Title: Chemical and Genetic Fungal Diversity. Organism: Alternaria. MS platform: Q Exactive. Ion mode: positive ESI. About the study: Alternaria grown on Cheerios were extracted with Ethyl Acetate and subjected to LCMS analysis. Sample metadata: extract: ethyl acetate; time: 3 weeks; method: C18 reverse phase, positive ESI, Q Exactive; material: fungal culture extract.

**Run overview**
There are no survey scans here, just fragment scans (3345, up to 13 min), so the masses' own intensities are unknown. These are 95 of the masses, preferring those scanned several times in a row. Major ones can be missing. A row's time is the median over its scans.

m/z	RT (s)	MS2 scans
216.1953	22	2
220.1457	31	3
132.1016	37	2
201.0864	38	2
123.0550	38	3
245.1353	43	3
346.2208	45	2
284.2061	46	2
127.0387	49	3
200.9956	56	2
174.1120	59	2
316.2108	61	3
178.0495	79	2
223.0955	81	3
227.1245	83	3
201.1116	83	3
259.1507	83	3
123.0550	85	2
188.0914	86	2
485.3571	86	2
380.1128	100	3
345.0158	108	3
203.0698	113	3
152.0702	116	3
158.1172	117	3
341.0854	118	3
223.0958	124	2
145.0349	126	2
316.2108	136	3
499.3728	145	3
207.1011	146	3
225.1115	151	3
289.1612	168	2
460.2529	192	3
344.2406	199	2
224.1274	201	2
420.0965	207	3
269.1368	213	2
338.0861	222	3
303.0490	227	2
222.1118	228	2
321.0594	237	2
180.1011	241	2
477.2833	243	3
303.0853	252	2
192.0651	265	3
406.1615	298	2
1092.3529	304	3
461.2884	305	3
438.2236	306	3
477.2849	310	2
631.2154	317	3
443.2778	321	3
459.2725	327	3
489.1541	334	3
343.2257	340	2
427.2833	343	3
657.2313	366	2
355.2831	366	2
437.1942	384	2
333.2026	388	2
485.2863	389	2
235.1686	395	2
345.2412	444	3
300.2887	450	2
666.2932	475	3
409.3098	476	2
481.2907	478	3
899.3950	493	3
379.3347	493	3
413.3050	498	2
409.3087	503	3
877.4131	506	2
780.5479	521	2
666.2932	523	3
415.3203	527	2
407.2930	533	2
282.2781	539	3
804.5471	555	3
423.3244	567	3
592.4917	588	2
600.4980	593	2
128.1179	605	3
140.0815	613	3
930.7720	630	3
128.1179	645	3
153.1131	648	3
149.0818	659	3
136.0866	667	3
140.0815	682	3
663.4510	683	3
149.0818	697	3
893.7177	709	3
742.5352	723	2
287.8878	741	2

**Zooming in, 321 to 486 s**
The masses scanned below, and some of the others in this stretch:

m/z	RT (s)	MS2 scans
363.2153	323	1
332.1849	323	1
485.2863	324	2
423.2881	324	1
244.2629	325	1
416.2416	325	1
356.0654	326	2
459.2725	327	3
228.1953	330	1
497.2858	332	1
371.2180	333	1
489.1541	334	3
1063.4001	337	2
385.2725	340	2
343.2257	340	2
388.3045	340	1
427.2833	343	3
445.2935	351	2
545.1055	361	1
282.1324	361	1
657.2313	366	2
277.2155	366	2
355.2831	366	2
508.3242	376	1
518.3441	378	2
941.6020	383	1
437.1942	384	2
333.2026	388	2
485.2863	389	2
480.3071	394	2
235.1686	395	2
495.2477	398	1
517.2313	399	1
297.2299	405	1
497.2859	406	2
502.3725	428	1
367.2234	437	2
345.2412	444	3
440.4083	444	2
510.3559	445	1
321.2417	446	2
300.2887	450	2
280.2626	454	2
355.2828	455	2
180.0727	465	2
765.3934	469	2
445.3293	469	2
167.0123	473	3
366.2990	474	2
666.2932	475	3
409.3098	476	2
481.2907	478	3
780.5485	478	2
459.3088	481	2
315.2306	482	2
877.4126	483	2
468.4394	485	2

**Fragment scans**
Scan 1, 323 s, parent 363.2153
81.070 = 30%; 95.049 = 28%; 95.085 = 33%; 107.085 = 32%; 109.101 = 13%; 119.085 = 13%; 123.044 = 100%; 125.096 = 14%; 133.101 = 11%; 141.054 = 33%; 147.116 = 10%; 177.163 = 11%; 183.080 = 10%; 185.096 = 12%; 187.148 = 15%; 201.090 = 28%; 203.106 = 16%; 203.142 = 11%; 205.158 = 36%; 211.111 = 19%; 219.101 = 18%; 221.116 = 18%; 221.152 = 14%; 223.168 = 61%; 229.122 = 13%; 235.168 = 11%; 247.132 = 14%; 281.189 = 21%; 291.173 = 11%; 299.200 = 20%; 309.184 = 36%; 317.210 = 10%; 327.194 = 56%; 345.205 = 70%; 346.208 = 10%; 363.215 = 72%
C21H31O5+; most likely C21H30O5 as [M+H]+. No structure assigned.
Annotated peaks: 81.070 C6H9+; 95.049 C6H7O+; 95.085 C7H11+; 107.085 C8H11+; 109.101 C8H13+; 119.085 C9H11+; 123.044 C7H7O2+; 125.096 C8H13O+; 133.101 C10H13+; 141.054 C7H9O3+; 147.116 C11H15+; 177.163 C13H21+ loss of C8H10O5; 183.080 C13H11O+; 185.096 C13H13O+ loss of C8H18O4; 187.148 C14H19+ loss of C7H12O5; 201.090 C13H13O2+ loss of C8H18O3; 203.106 C13H15O2+ loss of C8H16O3; 203.142 C14H19O+ loss of C7H12O4; 205.158 C14H21O+ loss of C7H10O4; 219.101 C13H15O3+ loss of C8H16O2; 221.116 C13H17O3+ loss of C8H14O2; 223.168 C14H23O2+ loss of C7H8O3; 229.122 C15H17O2+ loss of C6H14O3; 235.168 C15H23O2+ loss of C6H8O3; 247.132 C15H19O3+ loss of C6H12O2; 281.189 C20H25O+; 291.173 C21H23O+; 299.200 C20H27O2+ loss of CH2O2 + H2O; 309.184 C21H25O2+ loss of 3 H2O; 317.210 C20H29O3+ loss of CH2O2; 327.194 C21H27O3+ loss of 2 H2O; 345.205 C21H29O4+ loss of H2O; 363.215 C21H31O5+ precursor
Possible structures for C21H30O5 [M+H]+ (probability): Tricycloalternarene K, CC(CCCC(C)C1=CCC2(C)OC3=C(CC12)C(=O)CCC3O)C(=O)O, p=8%; CC(CCCC(C)C1=CCC2(C)OC3=C(CC12)C(=O)C(O)CC3)C(=O)O, p=4%; CC(C=O)=CCCC(C)C1=CCC(C)(O)C1CC1=C(O)CCC(O)C1=O, p=3%; something else, p=85%

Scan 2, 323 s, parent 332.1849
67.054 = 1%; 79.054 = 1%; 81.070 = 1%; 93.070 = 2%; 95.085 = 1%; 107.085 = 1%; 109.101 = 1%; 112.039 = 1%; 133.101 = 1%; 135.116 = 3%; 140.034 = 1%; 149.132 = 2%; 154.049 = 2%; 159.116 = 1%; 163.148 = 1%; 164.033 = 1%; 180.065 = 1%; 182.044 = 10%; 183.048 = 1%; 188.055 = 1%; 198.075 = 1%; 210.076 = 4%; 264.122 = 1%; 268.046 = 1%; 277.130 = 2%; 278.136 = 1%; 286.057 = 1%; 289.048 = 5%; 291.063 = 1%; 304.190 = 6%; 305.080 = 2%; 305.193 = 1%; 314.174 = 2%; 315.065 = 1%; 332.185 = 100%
Composition C19H26NO4+; not identified further.
Annotated peaks: 67.054 C5H7+; 79.054 C6H7+; 81.070 C6H9+; 93.070 C7H9+; 95.085 C7H11+; 107.085 C8H11+; 109.101 C8H13+; 112.039 C5H6NO2+; 133.101 C10H13+ loss of C9H13NO4; 135.116 C10H15+ loss of C9H11NO4; 140.034 C6H6NO3+ loss of C13H20O; 149.132 C11H17+ loss of C8H9NO4; 154.049 C7H8NO3+ loss of C12H18O; 159.116 C12H15+ loss of C7H11NO4; 163.148 C12H19+ loss of C7H7NO4; 164.033 C8H6NO3+ loss of C11H20O; 180.065 C9H10NO3+ loss of C10H16O; 182.044 C8H8NO4+ loss of C11H18; 198.075 C9H12NO4+ loss of C10H14; 210.076 C10H12NO4+ loss of C9H14; 264.122 C14H18NO4+ loss of C5H8; 277.130 C15H19NO4+•; 304.190 C18H26NO3+ loss of CO; 314.174 C19H24NO3+ loss of H2O; 332.185 C19H26NO4+ precursor

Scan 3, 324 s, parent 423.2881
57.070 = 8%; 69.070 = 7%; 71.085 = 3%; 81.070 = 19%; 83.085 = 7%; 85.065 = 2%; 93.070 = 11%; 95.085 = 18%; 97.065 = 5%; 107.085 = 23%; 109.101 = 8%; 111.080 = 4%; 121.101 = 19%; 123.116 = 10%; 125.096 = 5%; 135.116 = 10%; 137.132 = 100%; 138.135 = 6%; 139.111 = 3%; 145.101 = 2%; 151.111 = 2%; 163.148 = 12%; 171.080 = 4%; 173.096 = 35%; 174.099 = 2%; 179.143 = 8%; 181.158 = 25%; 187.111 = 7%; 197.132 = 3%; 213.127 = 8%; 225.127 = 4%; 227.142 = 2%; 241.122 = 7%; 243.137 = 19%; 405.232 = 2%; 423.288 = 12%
Best ion formula, uncertain: C28H39O3+.
Annotated peaks: 57.070 C4H9+; 69.070 C5H9+; 81.070 C6H9+; 83.085 C6H11+; 93.070 C7H9+; 95.085 C7H11+; 97.065 C6H9O+; 107.085 C8H11+; 109.101 C8H13+; 111.080 C7H11O+; 121.101 C9H13+; 123.116 C9H15+; 125.096 C8H13O+; 135.116 C10H15+; 137.132 C10H17+; 163.148 C12H19+; 173.096 C12H13O+; 179.143 C12H19O+; 181.158 C12H21O+; 187.111 C13H15O+; 213.127 C15H17O+; 241.122 C16H17O2+ loss of C12H22O; 243.137 C16H19O2+ loss of C12H20O; 423.288 C28H39O3+ precursor

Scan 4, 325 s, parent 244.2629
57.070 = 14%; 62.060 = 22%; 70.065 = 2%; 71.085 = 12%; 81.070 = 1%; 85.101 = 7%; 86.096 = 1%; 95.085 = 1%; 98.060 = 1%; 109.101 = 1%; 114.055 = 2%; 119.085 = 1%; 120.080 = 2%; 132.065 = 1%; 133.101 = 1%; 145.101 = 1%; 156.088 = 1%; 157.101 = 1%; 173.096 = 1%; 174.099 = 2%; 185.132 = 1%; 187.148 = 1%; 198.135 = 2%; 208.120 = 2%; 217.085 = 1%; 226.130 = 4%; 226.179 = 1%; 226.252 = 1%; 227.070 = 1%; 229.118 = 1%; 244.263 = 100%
C15H34NO+; most likely C15H33NO as [M+H]+. No structure assigned.
Annotated peaks: 57.070 C4H9+ loss of C11H25NO; 62.060 C2H8NO+ loss of C13H26; 70.065 C4H8N+; 71.085 C5H11+ loss of C10H23NO; 85.101 C6H13+ loss of C9H21NO; 244.263 C15H34NO+ precursor
Possible structures for C15H33NO [M+H]+ (probability): 2-(tridecan-2-ylamino)ethanol, CCCCCCCCCCCC(C)NCCO, p=15%; something else, p=85%

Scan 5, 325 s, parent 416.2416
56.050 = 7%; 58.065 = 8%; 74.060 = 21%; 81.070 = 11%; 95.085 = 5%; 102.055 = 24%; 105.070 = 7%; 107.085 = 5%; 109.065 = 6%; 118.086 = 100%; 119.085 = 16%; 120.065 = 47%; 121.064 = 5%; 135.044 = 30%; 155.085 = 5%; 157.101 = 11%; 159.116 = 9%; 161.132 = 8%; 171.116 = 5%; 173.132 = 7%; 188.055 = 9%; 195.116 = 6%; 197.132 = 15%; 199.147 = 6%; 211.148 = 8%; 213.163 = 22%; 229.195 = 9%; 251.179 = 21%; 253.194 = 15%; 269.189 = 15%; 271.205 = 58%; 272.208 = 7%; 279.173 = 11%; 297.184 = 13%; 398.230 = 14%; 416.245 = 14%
Composition C24H34NO5+; not identified further.
Annotated peaks: 56.050 C3H6N+; 58.065 C3H8N+; 74.060 C3H8NO+; 81.070 C6H9+; 95.085 C7H11+; 102.055 C4H8NO2+; 105.070 C8H9+; 107.085 C8H11+; 109.065 C7H9O+; 118.086 C5H12NO2+; 119.085 C9H11+; 120.065 C4H10NO3+; 121.064 C8H9O+; 135.044 C8H7O2+; 155.085 C12H11+; 157.101 C12H13+; 159.116 C12H15+; 161.132 C12H17+; 171.116 C13H15+; 173.132 C13H17+; 188.055 C7H10NO5+; 195.116 C15H15+; 197.132 C15H17+; 199.147 C15H19+; 211.148 C16H19+; 213.163 C16H21+; 229.195 C17H25+ loss of C7H9NO5; 251.179 C19H23+ loss of C5H11NO5; 253.194 C19H25+ loss of C5H9NO5; 269.189 C19H25O+ loss of C5H9NO4; 271.205 C19H27O+ loss of C5H7NO4; 279.173 C20H23O+ loss of C4H11NO4; 297.184 C20H25O2+ loss of C4H9NO3; 398.230 C24H32NO4+ loss of H2O; 416.245 C24H34NO5+ precursor

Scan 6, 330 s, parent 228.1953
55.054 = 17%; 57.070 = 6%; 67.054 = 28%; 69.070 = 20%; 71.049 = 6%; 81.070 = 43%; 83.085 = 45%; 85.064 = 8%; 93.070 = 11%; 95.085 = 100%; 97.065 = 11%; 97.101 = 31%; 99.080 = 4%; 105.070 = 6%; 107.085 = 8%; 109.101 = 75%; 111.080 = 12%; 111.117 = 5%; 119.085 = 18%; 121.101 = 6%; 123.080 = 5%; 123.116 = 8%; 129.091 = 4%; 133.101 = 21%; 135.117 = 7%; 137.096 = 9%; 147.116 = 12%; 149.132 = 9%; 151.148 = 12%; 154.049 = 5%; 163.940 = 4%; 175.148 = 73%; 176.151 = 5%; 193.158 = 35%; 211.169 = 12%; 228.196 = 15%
Composition C13H26NO2+; not identified further.
Annotated peaks: 55.054 C4H7+ loss of C9H19NO2; 57.070 C4H9+ loss of C9H17NO2; 67.054 C5H7+ loss of C8H19NO2; 69.070 C5H9+ loss of C8H17NO2; 71.049 C4H7O+ loss of C9H19NO; 81.070 C6H9+ loss of C7H17NO2; 83.085 C6H11+ loss of C7H15NO2; 85.064 C5H9O+ loss of C8H17NO; 93.070 C7H9+; 95.085 C7H11+ loss of C6H15NO2; 97.065 C6H9O+ loss of C7H17NO; 97.101 C7H13+ loss of C6H13NO2; 99.080 C6H11O+ loss of C7H15NO; 105.070 C8H9+; 107.085 C8H11+; 109.101 C8H13+ loss of C5H13NO2; 111.080 C7H11O+ loss of C6H15NO; 111.117 C8H15+ loss of C5H11NO2; 119.085 C9H11+; 121.101 C9H13+; 123.080 C8H11O+; 123.116 C9H15+ loss of C4H11NO2; 129.091 C7H13O2+ loss of C6H13N; 133.101 C10H13+; 135.117 C10H15+; 147.116 C11H15+; 149.132 C11H17+; 151.148 C11H19+ loss of C2H7NO2; 175.148 C13H19+ loss of 2 H2O + NH3; 193.158 C13H21O+ loss of H2O + NH3; 211.169 C13H23O2+ loss of NH3; 228.196 C13H26NO2+ precursor

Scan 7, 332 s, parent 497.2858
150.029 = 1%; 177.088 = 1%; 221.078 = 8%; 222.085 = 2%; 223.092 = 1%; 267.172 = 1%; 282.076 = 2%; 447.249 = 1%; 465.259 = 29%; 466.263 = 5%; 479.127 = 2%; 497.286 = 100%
C28H42NaO6+; most likely C28H42O6 as [M+Na]+. No structure assigned.
Annotated peaks: 177.088 C9H14NaO2+; 221.078 C10H14NaO4+; 465.259 C27H38NaO5+ loss of CH4O; 497.286 C28H42NaO6+ precursor
Possible structures for C28H42O6 [M+Na]+ (probability): Ambruticin, CCC1OC(C(C)=CC(C)C=CC2C(C)C2C=CC2OC(CC(=O)O)CC(O)C2O)CC=C1C, p=10%; C=C1CC2(O)CC(O)C(C)C(O2)C(C)C=CC(OC)C(OC)CCCCC(c2ccccc2)O1, p=6%; COC1C=CC(C)C2OC(O)(CCC2C)C(C)C(=O)OC(c2ccccc2)CCCCC1OC, p=6%; something else, p=78%

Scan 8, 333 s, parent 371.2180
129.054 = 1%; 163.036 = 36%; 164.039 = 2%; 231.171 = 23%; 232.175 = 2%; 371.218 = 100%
C21H32NaO4+; most likely C21H32O4 as [M+Na]+. No structure assigned.
Annotated peaks: 163.036 C7H8NaO3+; 231.171 C14H24NaO+ loss of C7H8O3; 371.218 C21H32NaO4+ precursor
Possible structures for C21H32O4 [M+Na]+ (probability): ACTG toxin B, CC(C)=CCC=C(C)C1CCC(C)(O)C1CC1=C(O)CCC(O)C1=O, p=6%; CC(C)=CCCC(C)C1(O)CCC2(C)OC3=C(CC21)C(=O)C(O)CC3, p=6%; Tricycloalternarene I, CC(C)=CCCC(C)(O)C1CCC2(C)OC3=C(CC12)C(=O)C(O)CC3, p=4%; something else, p=84%

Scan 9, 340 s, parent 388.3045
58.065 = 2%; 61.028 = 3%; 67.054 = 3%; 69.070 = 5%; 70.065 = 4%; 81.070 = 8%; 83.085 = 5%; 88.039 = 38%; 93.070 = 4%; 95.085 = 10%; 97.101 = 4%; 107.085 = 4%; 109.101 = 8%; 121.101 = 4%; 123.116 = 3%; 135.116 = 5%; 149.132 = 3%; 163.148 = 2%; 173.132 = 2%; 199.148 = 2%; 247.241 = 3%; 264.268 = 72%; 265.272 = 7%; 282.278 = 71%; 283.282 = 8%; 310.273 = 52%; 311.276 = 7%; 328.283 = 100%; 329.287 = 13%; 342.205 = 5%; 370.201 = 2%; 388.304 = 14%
C21H42NO5+; most likely C21H41NO5 as [M+H]+. No structure assigned.
Annotated peaks: 69.070 C5H9+; 70.065 C4H8N+; 81.070 C6H9+; 83.085 C6H11+; 88.039 C3H6NO2+; 95.085 C7H11+; 97.101 C7H13+; 109.101 C8H13+; 121.101 C9H13+; 135.116 C10H15+; 264.268 C18H34N+ loss of C3H8O5; 282.278 C18H36NO+ loss of C3H6O4; 310.273 C19H36NO2+ loss of C2H6O3; 328.283 C19H38NO3+ loss of C2H4O2; 388.304 C21H42NO5+ precursor

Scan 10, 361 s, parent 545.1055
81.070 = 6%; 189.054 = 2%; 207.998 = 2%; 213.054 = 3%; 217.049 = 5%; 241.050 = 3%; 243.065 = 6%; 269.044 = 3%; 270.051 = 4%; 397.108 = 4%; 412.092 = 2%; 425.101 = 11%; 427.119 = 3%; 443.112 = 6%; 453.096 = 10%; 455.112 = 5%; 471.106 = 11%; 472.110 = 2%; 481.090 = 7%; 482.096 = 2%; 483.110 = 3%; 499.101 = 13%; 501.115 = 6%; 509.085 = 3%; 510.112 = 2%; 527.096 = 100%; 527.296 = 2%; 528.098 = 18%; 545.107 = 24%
Composition C29H21O11+; not identified further.
Annotated peaks: 81.070 C6H9+; 217.049 C12H9O4+; 243.065 C14H11O4+; 425.101 C26H17O6+ loss of C3H4O5; 443.112 C26H19O7+ loss of C3H2O4; 453.096 C27H17O7+ loss of C2H4O4; 455.112 C27H19O7+ loss of C2H2O4; 471.106 C27H19O8+ loss of C2H2O3; 481.090 C28H17O8+ loss of CH2O2 + H2O; 499.101 C28H19O9+ loss of CH2O2; 501.115 C28H21O9+ loss of CO2; 527.096 C29H19O10+ loss of H2O; 545.107 C29H21O11+ precursor

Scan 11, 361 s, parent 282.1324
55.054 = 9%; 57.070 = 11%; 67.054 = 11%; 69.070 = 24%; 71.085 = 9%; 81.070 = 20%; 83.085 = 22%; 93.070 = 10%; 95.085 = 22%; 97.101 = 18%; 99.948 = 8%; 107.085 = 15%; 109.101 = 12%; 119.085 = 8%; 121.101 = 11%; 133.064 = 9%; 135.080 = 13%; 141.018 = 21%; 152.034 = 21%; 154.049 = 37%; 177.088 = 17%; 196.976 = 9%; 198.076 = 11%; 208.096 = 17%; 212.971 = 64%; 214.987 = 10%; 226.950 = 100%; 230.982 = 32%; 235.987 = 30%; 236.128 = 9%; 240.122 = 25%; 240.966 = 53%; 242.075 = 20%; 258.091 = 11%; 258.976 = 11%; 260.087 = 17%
Best ion formula, uncertain: C14H20NO5+. This ion alone may not settle the call.

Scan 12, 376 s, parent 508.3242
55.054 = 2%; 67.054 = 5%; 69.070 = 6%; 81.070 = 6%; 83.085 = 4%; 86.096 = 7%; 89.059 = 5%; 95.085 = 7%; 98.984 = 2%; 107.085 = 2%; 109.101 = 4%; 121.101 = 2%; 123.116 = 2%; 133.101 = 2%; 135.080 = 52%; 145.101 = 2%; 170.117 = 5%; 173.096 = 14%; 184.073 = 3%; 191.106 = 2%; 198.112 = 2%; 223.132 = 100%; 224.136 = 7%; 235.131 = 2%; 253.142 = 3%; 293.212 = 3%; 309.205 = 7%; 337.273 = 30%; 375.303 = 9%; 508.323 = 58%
C28H46NO7+; most likely C28H42O7 as [M+NH4]+. No structure assigned.
Annotated peaks: 67.054 C5H7+; 69.070 C5H9+; 81.070 C6H9+; 83.085 C6H11+; 95.085 C7H11+; 109.101 C8H13+; 135.080 C9H11O+; 170.117 C9H16NO2+; 173.096 C12H13O+; 223.132 C13H19O3+; 309.205 C18H29O4+ loss of C10H17NO3; 337.273 C21H37O3+ loss of C7H9NO4; 508.323 C28H46NO7+ precursor
Possible structures for C28H42O7 [M+NH4]+ (probability): CCCCOCCOCC(O)COc1ccc(C(C)(C)c2ccc(OCC(O)COC)cc2)cc1, p=49%; something else, p=51%

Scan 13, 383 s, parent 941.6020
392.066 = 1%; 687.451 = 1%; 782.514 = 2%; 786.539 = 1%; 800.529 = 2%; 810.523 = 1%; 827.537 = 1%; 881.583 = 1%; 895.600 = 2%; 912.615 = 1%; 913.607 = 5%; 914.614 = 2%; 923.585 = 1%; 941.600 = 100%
Neutral losses: CO to 913.607, C2H4O2 to 881.583.

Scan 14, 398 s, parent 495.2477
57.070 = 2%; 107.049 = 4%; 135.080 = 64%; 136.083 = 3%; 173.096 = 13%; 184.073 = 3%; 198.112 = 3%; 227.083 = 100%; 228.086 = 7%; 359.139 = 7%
C27H40ClO6+; most likely C27H39ClO6 as [M+H]+. No structure assigned.
Annotated peaks: 107.049 C7H7O+; 135.080 C9H11O+; 173.096 C12H13O+; 227.083 C12H16ClO2+
Possible structures for C27H39ClO6 [M+H]+ (probability): CCCCOCCOCC(O)COc1ccc(C(C)(C)c2ccc(OCC(O)CCl)cc2)cc1 (in silico), p=22%; something else, p=78%

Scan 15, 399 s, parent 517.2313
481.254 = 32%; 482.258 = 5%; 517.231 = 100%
Appears at about the same time as scan 14, and together they fit one molecule, C27H39ClO6, as [M+H]+ there and [M+Na]+ here. The ion is then C27H39ClNaO6+.
Annotated peaks: 481.254 C27H38NaO6+ loss of HCl; 517.231 C27H39ClNaO6+ precursor

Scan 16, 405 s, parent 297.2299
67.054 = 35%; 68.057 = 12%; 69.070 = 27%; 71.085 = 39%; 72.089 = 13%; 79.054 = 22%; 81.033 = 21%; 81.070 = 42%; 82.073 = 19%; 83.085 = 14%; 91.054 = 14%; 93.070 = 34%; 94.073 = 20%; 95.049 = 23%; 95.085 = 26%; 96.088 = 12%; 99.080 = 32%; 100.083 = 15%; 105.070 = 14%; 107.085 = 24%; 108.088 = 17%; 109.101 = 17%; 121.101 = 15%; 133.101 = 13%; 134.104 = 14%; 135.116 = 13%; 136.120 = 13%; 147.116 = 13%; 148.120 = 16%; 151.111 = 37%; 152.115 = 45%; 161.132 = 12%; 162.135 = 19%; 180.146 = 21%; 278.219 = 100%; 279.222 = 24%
By mass alone: 161.132 C12H17+, 147.116 C11H15+, 135.116 C10H15+, 133.101 C10H13+, 121.101 C9H13+, 109.101 C8H13+, 107.085 C8H11+, 105.070 C8H9+, 95.085 C7H11+, 95.049 C6H7O+, 93.070 C7H9+, 91.054 C7H7+, 83.085 C6H11+, 81.070 C6H9+, 81.033 C5H5O+, 79.054 C6H7+, 71.085 C5H11+, 69.070 C5H9+, 67.054 C5H7+.

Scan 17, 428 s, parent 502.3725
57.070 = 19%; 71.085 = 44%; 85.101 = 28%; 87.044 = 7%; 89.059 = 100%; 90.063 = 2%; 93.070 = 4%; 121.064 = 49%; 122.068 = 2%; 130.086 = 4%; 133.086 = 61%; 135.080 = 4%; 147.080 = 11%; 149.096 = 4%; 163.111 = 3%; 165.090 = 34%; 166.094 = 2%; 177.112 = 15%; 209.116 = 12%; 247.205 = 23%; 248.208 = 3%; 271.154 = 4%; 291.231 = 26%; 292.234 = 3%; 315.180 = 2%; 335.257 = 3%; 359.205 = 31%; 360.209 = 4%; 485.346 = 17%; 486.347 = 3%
Composition C27H52NO7+; not identified further.
Annotated peaks: 57.070 C4H9+; 71.085 C5H11+; 85.101 C6H13+; 87.044 C4H7O2+; 93.070 C7H9+; 121.064 C8H9O+; 147.080 C10H11O+; 165.090 C10H13O2+; 209.116 C12H17O3+; 247.205 C17H27O+; 271.154 C14H23O5+; 359.205 C18H31O7+ loss of C9H21N; 485.346 C27H49O7+ loss of NH3

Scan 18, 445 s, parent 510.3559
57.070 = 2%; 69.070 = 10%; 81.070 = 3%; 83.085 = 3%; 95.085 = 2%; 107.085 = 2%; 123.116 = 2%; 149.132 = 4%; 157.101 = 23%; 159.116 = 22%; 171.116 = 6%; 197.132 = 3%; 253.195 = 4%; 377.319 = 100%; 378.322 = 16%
Best ion formula, uncertain: C32H48NO4+.
Annotated peaks: 69.070 C5H9+; 157.101 C12H13+; 159.116 C12H15+; 171.116 C13H15+; 253.195 C19H25+; 377.319 C28H41+ loss of C4H7NO4

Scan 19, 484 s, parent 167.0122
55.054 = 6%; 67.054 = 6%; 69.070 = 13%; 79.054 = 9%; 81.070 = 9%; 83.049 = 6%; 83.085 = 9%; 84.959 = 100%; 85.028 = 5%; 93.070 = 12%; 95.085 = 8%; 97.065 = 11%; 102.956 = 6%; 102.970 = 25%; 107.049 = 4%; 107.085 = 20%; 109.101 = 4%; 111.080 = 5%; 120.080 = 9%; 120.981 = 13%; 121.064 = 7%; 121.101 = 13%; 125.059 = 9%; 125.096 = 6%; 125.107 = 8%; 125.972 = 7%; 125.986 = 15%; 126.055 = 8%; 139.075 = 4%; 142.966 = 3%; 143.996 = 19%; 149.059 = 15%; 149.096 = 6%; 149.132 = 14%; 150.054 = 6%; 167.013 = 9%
Likely calcium adduct ion: CaC5H7N2O2+.

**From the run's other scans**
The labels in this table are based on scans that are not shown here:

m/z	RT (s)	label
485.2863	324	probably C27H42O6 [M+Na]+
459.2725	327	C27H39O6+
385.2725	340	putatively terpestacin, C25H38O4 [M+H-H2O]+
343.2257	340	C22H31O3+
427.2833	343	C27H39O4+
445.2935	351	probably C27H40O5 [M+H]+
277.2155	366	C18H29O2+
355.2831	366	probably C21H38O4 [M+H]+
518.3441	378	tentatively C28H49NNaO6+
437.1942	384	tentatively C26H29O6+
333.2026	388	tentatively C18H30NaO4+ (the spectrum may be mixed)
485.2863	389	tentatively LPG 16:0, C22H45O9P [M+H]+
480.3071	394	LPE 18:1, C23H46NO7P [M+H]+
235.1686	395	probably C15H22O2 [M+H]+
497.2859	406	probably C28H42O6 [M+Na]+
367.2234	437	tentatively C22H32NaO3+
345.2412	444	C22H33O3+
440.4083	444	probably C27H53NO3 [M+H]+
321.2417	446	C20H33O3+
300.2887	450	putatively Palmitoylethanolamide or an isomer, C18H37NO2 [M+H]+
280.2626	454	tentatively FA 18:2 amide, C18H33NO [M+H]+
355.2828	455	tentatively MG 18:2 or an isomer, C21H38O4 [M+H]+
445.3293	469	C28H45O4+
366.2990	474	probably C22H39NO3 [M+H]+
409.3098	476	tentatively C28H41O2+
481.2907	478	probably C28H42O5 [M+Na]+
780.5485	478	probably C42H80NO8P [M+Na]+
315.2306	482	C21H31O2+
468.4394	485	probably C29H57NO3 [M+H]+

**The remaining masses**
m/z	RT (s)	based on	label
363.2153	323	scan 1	probably C21H30O5 [M+H]+
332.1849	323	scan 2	C19H26NO4+
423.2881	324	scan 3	tentatively C28H39O3+
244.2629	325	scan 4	probably C15H33NO [M+H]+
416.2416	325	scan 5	C24H34NO5+
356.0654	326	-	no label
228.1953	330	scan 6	C13H26NO2+
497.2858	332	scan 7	probably C28H42O6 [M+Na]+
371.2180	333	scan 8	probably C21H32O4 [M+Na]+
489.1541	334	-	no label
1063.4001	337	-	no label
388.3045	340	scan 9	probably C21H41NO5 [M+H]+
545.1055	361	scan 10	C29H21O11+
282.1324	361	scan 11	tentatively C14H20NO5+
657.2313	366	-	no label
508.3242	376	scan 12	probably C28H42O7 [M+NH4]+
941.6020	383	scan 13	no label
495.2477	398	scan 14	probably C27H39ClO6 [M+H]+
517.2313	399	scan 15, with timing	probably [M+Na]+ of the molecule that gives 495.2477 (C27H39ClO6)
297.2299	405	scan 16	no label
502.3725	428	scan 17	C27H52NO7+
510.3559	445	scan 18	tentatively C32H48NO4+
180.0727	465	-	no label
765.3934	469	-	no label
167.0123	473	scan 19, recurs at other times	probably a calcium adduct ion (perhaps background, or a peak's tail)
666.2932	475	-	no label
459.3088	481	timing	probably [M+H]+ of the molecule that gives 481.2907 (C28H42O5)
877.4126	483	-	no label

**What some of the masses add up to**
- At 398 s, 2 masses probably come from one molecule, C27H39ClO6: 495.2477 [M+H]+ and 517.2313 [M+Na]+.
- At 478 s, 2 masses probably come from one molecule, C28H42O5: 481.2907 [M+Na]+ and 459.3088 [M+H]+.